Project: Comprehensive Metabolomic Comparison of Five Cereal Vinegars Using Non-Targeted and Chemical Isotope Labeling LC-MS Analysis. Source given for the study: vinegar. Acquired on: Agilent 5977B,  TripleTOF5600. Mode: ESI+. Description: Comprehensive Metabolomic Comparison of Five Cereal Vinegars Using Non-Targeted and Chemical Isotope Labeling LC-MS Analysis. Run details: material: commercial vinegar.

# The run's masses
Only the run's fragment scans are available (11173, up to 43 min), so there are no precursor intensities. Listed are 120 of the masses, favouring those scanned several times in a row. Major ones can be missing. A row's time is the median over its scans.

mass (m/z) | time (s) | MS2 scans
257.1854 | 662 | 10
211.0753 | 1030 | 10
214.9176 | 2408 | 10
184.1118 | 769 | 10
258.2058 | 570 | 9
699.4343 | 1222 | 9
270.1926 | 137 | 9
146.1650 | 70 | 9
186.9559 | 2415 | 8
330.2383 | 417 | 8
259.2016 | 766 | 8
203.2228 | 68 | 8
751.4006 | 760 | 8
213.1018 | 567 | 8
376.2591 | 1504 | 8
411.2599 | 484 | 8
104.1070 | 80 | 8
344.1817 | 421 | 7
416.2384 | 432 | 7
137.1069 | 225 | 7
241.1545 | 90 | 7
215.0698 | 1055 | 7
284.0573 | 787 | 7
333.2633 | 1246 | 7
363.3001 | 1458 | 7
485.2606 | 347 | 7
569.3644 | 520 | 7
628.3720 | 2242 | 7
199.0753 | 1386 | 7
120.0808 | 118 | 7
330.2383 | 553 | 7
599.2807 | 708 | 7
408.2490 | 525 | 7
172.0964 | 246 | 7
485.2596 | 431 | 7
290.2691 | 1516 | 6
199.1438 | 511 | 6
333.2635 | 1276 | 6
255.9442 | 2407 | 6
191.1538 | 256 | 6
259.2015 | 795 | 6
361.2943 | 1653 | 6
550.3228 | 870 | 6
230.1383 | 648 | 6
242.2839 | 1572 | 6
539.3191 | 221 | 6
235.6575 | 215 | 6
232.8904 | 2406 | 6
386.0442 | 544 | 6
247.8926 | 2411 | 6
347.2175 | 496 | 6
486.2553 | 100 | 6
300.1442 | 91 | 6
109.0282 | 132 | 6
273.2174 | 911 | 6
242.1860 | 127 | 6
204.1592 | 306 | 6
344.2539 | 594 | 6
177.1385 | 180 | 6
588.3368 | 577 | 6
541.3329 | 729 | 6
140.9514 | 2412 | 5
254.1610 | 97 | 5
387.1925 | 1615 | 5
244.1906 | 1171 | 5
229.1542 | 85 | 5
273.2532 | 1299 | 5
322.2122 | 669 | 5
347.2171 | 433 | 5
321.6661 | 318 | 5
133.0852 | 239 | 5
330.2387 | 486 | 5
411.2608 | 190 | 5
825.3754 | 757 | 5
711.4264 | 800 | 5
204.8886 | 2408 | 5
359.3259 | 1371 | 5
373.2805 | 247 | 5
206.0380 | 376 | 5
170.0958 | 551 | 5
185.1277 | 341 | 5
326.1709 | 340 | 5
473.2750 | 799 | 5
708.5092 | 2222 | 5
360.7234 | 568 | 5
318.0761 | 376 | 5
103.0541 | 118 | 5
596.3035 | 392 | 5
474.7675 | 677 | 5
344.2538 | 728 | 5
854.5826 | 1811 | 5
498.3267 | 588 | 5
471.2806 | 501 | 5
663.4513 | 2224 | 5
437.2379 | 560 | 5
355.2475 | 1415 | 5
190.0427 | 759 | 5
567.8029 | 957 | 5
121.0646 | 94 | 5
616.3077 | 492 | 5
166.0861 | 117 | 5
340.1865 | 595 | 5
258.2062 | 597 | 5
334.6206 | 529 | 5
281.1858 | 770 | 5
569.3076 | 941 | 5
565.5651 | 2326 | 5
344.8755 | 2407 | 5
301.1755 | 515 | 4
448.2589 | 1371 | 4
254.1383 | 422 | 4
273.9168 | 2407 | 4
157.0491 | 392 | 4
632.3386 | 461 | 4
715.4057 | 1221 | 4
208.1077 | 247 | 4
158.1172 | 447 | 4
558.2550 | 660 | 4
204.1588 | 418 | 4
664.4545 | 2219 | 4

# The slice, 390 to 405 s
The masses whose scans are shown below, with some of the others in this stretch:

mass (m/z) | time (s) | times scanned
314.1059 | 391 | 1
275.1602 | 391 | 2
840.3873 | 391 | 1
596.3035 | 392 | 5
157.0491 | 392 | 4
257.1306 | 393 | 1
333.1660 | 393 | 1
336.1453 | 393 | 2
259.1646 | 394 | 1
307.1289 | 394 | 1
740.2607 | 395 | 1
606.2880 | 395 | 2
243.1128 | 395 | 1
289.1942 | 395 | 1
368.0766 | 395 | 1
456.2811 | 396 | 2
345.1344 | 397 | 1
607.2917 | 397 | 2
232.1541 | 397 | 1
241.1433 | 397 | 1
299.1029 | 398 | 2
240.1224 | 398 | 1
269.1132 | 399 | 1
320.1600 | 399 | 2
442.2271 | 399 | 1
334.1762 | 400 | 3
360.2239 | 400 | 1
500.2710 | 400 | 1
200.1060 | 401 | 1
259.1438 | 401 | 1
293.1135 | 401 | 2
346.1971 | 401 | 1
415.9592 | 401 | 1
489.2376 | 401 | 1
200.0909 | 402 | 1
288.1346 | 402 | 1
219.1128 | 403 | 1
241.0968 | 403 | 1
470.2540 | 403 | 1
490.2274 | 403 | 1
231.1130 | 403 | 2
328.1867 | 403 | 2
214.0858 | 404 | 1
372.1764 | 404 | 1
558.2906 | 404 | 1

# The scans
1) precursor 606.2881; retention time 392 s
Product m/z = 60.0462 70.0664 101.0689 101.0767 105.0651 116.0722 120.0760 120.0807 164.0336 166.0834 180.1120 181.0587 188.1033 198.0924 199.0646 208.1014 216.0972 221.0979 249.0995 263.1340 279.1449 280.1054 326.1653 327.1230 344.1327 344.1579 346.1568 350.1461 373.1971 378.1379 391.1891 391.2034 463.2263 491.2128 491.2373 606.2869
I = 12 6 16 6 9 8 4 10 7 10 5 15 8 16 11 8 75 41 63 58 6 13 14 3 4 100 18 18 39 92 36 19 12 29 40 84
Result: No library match. No confident formula. Small ions: 120.0807 C8H10N+, 105.0651 C3H9N2O2+, 70.0664 C4H8N+.

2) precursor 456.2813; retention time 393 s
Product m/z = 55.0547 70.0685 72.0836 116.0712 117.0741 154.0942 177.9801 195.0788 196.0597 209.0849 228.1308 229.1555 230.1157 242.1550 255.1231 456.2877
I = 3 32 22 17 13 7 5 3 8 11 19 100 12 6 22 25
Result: Likely formula C21H37N5O6 ([M+H]+, ion C21H38N5O6+).
Ranked candidates for C21H37N5O6 [M+H]+: CC(C)CC(NC(=O)C1CCCN1C(=O)C(CCC(N)=O)NC(=O)C(N)C(C)C)C(=O)O (in silico), p=0.05 | CCC(C)C(NC(=O)C1CCCN1C(=O)C(CCC(N)=O)NC(=O)C(N)C(C)C)C(=O)O (in silico), p=0.05 | other, p=0.90
Peak assignments: 116.0712 = C5H10NO2+ | 196.0597 = C9H10NO4+ | 209.0849 = C14H11NO+• | 228.1308 = C5H18N5O5+ | 229.1555 = C11H21N2O3+ | 242.1550 = C16H20NO+ | 255.1231 = C13H19O5+ | 456.2877 = precursor

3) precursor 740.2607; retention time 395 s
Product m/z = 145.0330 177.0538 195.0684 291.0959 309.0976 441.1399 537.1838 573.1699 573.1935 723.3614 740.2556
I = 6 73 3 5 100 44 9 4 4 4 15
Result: Likely formula C30H42O20 ([M+NH4]+, ion C30H46NO20+). Likely class: Cinnamic acids and derivatives.
Ranked candidates for C30H42O20 [M+NH4]+: COc1cc(C=CC(=O)OCC2OC(OC3C(OC4OCC(O)C(O)C4O)COC(OC(CO)C(O)C(O)C=O)C3O)C(O)C2O)ccc1O, p=0.14 | COc1cc(C=CC(=O)OCC2OC(OC3C(O)COC(OC4COC(O)C(O)C4O)C3O)C(OC3OCC(O)C(O)C3O)C2O)ccc1O, p=0.13 | COc1cc(C=CC(=O)OCC2OC(OC3C(O)COC(OC4COC(OC5COC(O)C(O)C5O)C(O)C4O)C3O)C(O)C2O)ccc1O, p=0.07 | COc1cc(C=CC(=O)OCC2OC(OC3C(OC4OCC(OC5OCC(O)C(O)C5O)C(O)C4O)COC(O)C3O)C(O)C2O)ccc1O, p=0.03 | other, p=0.63
Peak assignments: 177.0538 = C10H9O3+ | 309.0976 = C15H17O7+ | 441.1399 = C20H25O11+ | 537.1838 = C22H33O15+ | 740.2556 = precursor

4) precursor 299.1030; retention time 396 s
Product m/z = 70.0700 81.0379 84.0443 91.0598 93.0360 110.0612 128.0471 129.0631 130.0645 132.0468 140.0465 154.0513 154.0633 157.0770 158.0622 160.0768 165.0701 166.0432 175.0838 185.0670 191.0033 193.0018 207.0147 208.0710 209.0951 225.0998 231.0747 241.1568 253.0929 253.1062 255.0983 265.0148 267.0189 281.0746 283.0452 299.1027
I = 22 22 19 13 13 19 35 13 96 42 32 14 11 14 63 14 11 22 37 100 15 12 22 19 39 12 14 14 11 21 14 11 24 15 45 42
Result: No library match. No confident formula. Small ions: 110.0612 C6H8NO+, 84.0443 C4H6NO+.

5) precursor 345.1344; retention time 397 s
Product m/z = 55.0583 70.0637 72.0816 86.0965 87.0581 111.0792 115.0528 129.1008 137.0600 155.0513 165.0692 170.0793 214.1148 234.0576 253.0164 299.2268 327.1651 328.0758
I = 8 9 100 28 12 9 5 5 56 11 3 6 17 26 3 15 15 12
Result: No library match. No confident formula. Small ions: 86.0965 C5H12N+, 72.0816 C4H10N+.

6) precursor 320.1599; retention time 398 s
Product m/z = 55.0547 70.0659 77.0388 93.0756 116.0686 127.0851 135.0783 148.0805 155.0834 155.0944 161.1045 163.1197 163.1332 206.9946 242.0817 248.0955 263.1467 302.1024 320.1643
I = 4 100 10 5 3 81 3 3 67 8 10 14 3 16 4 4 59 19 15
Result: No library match. No confident formula. Small ions: 77.0388 C6H5+, 70.0659 C4H8N+.

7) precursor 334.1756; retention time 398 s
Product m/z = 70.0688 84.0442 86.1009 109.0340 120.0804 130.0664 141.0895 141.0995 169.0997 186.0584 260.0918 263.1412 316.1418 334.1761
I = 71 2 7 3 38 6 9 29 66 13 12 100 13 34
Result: Likely Ala-Pro-Phe, CC(N)C(=O)N1CCCC1C(=O)NC(Cc1ccccc1)C(=O)O or a close isomer (C17H23N3O4, [M+H]+).

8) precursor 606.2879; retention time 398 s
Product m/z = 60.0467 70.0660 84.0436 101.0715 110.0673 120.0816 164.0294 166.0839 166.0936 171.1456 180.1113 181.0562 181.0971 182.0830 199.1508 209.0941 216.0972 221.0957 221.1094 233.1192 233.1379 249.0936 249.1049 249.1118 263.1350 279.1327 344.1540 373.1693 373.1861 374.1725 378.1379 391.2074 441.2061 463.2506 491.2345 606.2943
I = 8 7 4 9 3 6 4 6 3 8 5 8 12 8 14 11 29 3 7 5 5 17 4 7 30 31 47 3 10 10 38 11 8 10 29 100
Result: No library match. No confident formula. Small ions: 120.0816 C8H10N+, 101.0715 C4H9N2O+, 70.0660 C4H8N+.

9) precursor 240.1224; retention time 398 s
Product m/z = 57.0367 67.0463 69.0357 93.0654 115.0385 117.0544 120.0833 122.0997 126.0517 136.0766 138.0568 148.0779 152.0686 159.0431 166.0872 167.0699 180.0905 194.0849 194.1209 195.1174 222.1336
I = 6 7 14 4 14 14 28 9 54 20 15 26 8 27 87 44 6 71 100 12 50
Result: Ion formula probably C12H18NO4+.

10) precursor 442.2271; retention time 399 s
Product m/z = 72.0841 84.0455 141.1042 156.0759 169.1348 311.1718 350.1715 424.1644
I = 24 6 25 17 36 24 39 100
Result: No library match. No confident formula. Small ions: 169.1348 C9H17N2O+, 84.0455 C4H6NO+.

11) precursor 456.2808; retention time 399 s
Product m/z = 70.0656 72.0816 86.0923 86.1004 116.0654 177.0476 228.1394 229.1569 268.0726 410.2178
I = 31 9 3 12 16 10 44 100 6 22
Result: Likely formula C21H37N5O6 ([M+H]+, ion C21H38N5O6+).
Ranked candidates for C21H37N5O6 [M+H]+: CC(C)CC(NC(=O)C1CCCN1C(=O)C(CCC(N)=O)NC(=O)C(N)C(C)C)C(=O)O (in silico), p=0.05 | CCC(C)C(NC(=O)C1CCCN1C(=O)C(CCC(N)=O)NC(=O)C(N)C(C)C)C(=O)O (in silico), p=0.05 | other, p=0.90
Peak assignments: 70.0656 = C4H8N+ | 72.0816 = C4H10N+ | 228.1394 = C15H18NO+ | 229.1569 = C14H19N3+• | 410.2178 = C19H30N4O6+•

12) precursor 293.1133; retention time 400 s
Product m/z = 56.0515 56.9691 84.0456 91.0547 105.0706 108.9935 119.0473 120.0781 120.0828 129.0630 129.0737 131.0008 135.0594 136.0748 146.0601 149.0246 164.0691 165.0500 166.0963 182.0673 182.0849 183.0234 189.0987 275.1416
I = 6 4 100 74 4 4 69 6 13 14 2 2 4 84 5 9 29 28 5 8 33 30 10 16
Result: Likely formula C14H16N2O5 ([M+H]+, ion C14H17N2O5+). Likely class: Carboxylic acids and derivatives.
Ranked candidates for C14H18N2O6 [M+H-H2O]+: alpha-Glutamyl-Tyrosine, NC(CCC(=O)O)C(=O)NC(Cc1ccc(O)cc1)C(=O)O, p=0.15 | Glutamyltyrosine, NC(CCC(=O)NC(Cc1ccc(O)cc1)C(=O)O)C(=O)O, p=0.07 | other, p=0.78
Peak assignments: 84.0456 = C4H6NO+ | 91.0547 = C7H7+ | 136.0748 = C8H10NO+ (C6H7NO4 lost) | 146.0601 = C9H8NO+ (C5H9NO4 lost) | 149.0246 = C8H5O3+ (C6H12N2O2 lost) | 165.0500 = C4H9N2O5+ (C10H8 lost) | 182.0849 = C12H10N2+•

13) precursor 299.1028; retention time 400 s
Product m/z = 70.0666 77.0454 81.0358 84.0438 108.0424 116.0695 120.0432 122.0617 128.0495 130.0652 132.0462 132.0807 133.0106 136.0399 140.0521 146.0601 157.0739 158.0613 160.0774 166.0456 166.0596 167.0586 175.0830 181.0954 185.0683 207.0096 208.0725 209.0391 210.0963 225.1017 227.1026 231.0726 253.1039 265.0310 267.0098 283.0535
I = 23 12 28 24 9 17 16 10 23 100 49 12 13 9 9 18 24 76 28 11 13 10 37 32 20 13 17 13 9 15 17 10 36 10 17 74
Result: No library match. No confident formula. Small ions: 132.0807 C9H10N+, 130.0652 C9H8N+, 128.0495 C9H6N+.

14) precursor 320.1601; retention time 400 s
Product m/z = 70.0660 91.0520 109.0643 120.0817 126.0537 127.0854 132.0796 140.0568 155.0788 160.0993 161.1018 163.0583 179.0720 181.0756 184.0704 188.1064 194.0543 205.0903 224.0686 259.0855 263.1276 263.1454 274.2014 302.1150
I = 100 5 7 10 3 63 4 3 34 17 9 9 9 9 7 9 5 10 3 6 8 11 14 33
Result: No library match. No confident formula. Small ions: 120.0817 C8H10N+, 70.0660 C4H8N+.

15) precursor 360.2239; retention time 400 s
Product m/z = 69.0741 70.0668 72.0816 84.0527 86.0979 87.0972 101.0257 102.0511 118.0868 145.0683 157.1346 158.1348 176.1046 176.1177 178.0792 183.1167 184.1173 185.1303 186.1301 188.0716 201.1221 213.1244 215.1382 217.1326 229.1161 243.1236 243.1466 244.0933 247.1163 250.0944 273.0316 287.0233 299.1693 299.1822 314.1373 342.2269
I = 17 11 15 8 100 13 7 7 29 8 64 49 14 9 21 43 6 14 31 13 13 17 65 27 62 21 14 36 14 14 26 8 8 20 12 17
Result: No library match. No confident formula. Small ions: 157.1346 C8H17N2O+, 118.0868 C5H12NO2+, 72.0816 C4H10N+.

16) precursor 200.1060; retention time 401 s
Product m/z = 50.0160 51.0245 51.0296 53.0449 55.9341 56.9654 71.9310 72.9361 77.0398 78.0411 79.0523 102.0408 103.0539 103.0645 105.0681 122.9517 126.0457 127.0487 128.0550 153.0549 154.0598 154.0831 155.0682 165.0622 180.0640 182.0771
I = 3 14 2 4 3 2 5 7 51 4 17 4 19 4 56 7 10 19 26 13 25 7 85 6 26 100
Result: Ion formula probably C13H14NO+. This spectrum alone may not be enough to confirm it. Some main peaks are unassigned, so the spectrum may be mixed.

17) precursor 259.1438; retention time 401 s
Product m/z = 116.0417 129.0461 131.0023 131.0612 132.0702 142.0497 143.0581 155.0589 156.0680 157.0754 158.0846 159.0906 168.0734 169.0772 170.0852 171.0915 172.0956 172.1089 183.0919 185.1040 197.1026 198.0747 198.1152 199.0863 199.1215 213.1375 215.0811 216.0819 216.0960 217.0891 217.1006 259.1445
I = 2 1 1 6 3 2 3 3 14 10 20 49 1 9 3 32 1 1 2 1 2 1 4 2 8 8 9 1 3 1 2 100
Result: Likely formula C15H18N2O2 ([M+H]+, ion C15H19N2O2+).
Ranked candidates for C15H18N2O2 [M+H]+: 2-(2-cyclopropylbenzimidazol-1-yl)-3-methylbutanoic acid, CC(C)C(C(=O)O)n1c(C2CC2)nc2ccccc21, p=0.24 | other, p=0.76
Peak assignments: 131.0612 = C8H7N2+ (C7H12O2 lost) | 156.0680 = C10H8N2+• | 157.0754 = C10H9N2+ (C5H10O2 lost) | 158.0846 = C10H10N2+• | 169.0772 = C11H9N2+ (C4H10O2 lost) | 171.0915 = C11H11N2+ (C4H8O2 lost) | 183.0919 = C12H11N2+ (C3H8O2 lost) | 213.1375 = C14H17N2+ (CH2O2 lost) | 215.0811 = C12H11N2O2+ (C3H8 lost) | 259.1445 = precursor

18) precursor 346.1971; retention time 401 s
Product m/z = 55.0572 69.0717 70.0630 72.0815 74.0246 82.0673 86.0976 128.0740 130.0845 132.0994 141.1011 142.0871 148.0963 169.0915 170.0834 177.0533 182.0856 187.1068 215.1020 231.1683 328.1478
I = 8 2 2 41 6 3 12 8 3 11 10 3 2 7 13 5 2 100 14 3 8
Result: Likely formula C15H27N3O6 ([M+H]+, ion C15H28N3O6+).
Peak assignments: 72.0815 = C4H10N+ | 74.0246 = C2H4NO2+ | 86.0976 = C5H12N+ | 170.0834 = C11H10N2+• | 187.1068 = C8H15N2O3+ (C7H13NO3 lost) | 215.1020 = C9H15N2O4+ (C6H13NO2 lost)

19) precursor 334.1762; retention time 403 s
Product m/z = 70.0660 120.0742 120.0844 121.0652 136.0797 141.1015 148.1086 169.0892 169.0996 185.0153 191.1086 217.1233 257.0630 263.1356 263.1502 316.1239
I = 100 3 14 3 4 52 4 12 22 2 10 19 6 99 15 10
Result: Tentatively Ala-Pro-Phe, CC(N)C(=O)N1CCCC1C(=O)NC(Cc1ccccc1)C(=O)O or a related isomer (C17H23N3O4, [M+H]+). A better scan would help confirm this.
Peak assignments: 70.0660 = C4H8N+ | 141.1015 = C7H13N2O+ (C10H11NO3 lost) | 148.1086 = C5H14N3O2+ (C12H10O2 lost) | 169.0892 = C12H11N+• | 217.1233 = C14H17O2+ (C3H7N3O2 lost) | 263.1502 = C15H21NO3+•

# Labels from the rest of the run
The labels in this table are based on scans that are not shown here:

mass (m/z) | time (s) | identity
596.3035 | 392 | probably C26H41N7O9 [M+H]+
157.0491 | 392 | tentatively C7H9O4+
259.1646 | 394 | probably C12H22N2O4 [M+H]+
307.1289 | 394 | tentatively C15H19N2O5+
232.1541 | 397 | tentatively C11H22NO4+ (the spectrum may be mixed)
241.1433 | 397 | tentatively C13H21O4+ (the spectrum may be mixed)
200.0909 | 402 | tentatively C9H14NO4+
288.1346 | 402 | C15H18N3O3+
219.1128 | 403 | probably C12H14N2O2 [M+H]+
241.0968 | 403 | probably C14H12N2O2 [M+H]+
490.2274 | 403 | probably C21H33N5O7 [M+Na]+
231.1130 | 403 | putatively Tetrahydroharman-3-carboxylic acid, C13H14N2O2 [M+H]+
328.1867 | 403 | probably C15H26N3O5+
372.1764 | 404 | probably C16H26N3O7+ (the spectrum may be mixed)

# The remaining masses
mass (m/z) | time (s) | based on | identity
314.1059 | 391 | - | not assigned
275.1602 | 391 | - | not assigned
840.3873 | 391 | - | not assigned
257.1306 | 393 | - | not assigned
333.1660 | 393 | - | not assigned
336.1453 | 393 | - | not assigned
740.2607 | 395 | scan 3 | probably C30H42O20 [M+NH4]+
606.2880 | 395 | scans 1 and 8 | not assigned
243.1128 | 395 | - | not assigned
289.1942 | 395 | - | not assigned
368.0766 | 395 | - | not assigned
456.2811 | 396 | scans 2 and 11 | probably C21H37N5O6 [M+H]+
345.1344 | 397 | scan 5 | not assigned
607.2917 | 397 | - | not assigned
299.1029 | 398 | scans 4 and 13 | not assigned
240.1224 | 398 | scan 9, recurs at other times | tentatively C12H18NO4+ (perhaps background, or a peak's tail)
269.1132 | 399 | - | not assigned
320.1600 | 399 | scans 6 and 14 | not assigned
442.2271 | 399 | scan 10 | not assigned
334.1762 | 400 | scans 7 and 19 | likely Ala-Pro-Phe or an isomer, C17H23N3O4 [M+H]+
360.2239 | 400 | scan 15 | not assigned
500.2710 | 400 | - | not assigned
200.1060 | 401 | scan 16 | tentatively C13H14NO+ (the spectrum may be mixed)
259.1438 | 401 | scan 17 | probably C15H18N2O2 [M+H]+
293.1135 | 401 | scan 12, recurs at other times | probably C14H16N2O5 [M+H]+ (perhaps background, or a peak's tail)
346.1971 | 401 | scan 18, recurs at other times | probably C15H27N3O6 [M+H]+ (perhaps background, or a peak's tail)
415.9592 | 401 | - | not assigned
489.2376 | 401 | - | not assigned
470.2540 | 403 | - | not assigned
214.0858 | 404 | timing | probably [M+H-NH3]+ of the molecule that gives 231.1130 (putatively Tetrahydroharman-3-carboxylic acid)
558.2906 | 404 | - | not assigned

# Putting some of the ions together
- At 403 s, 2 masses probably come from one molecule, putatively Tetrahydroharman-3-carboxylic acid (C13H14N2O2): 231.1130 [M+H]+ and 214.0858 [M+H-NH3]+.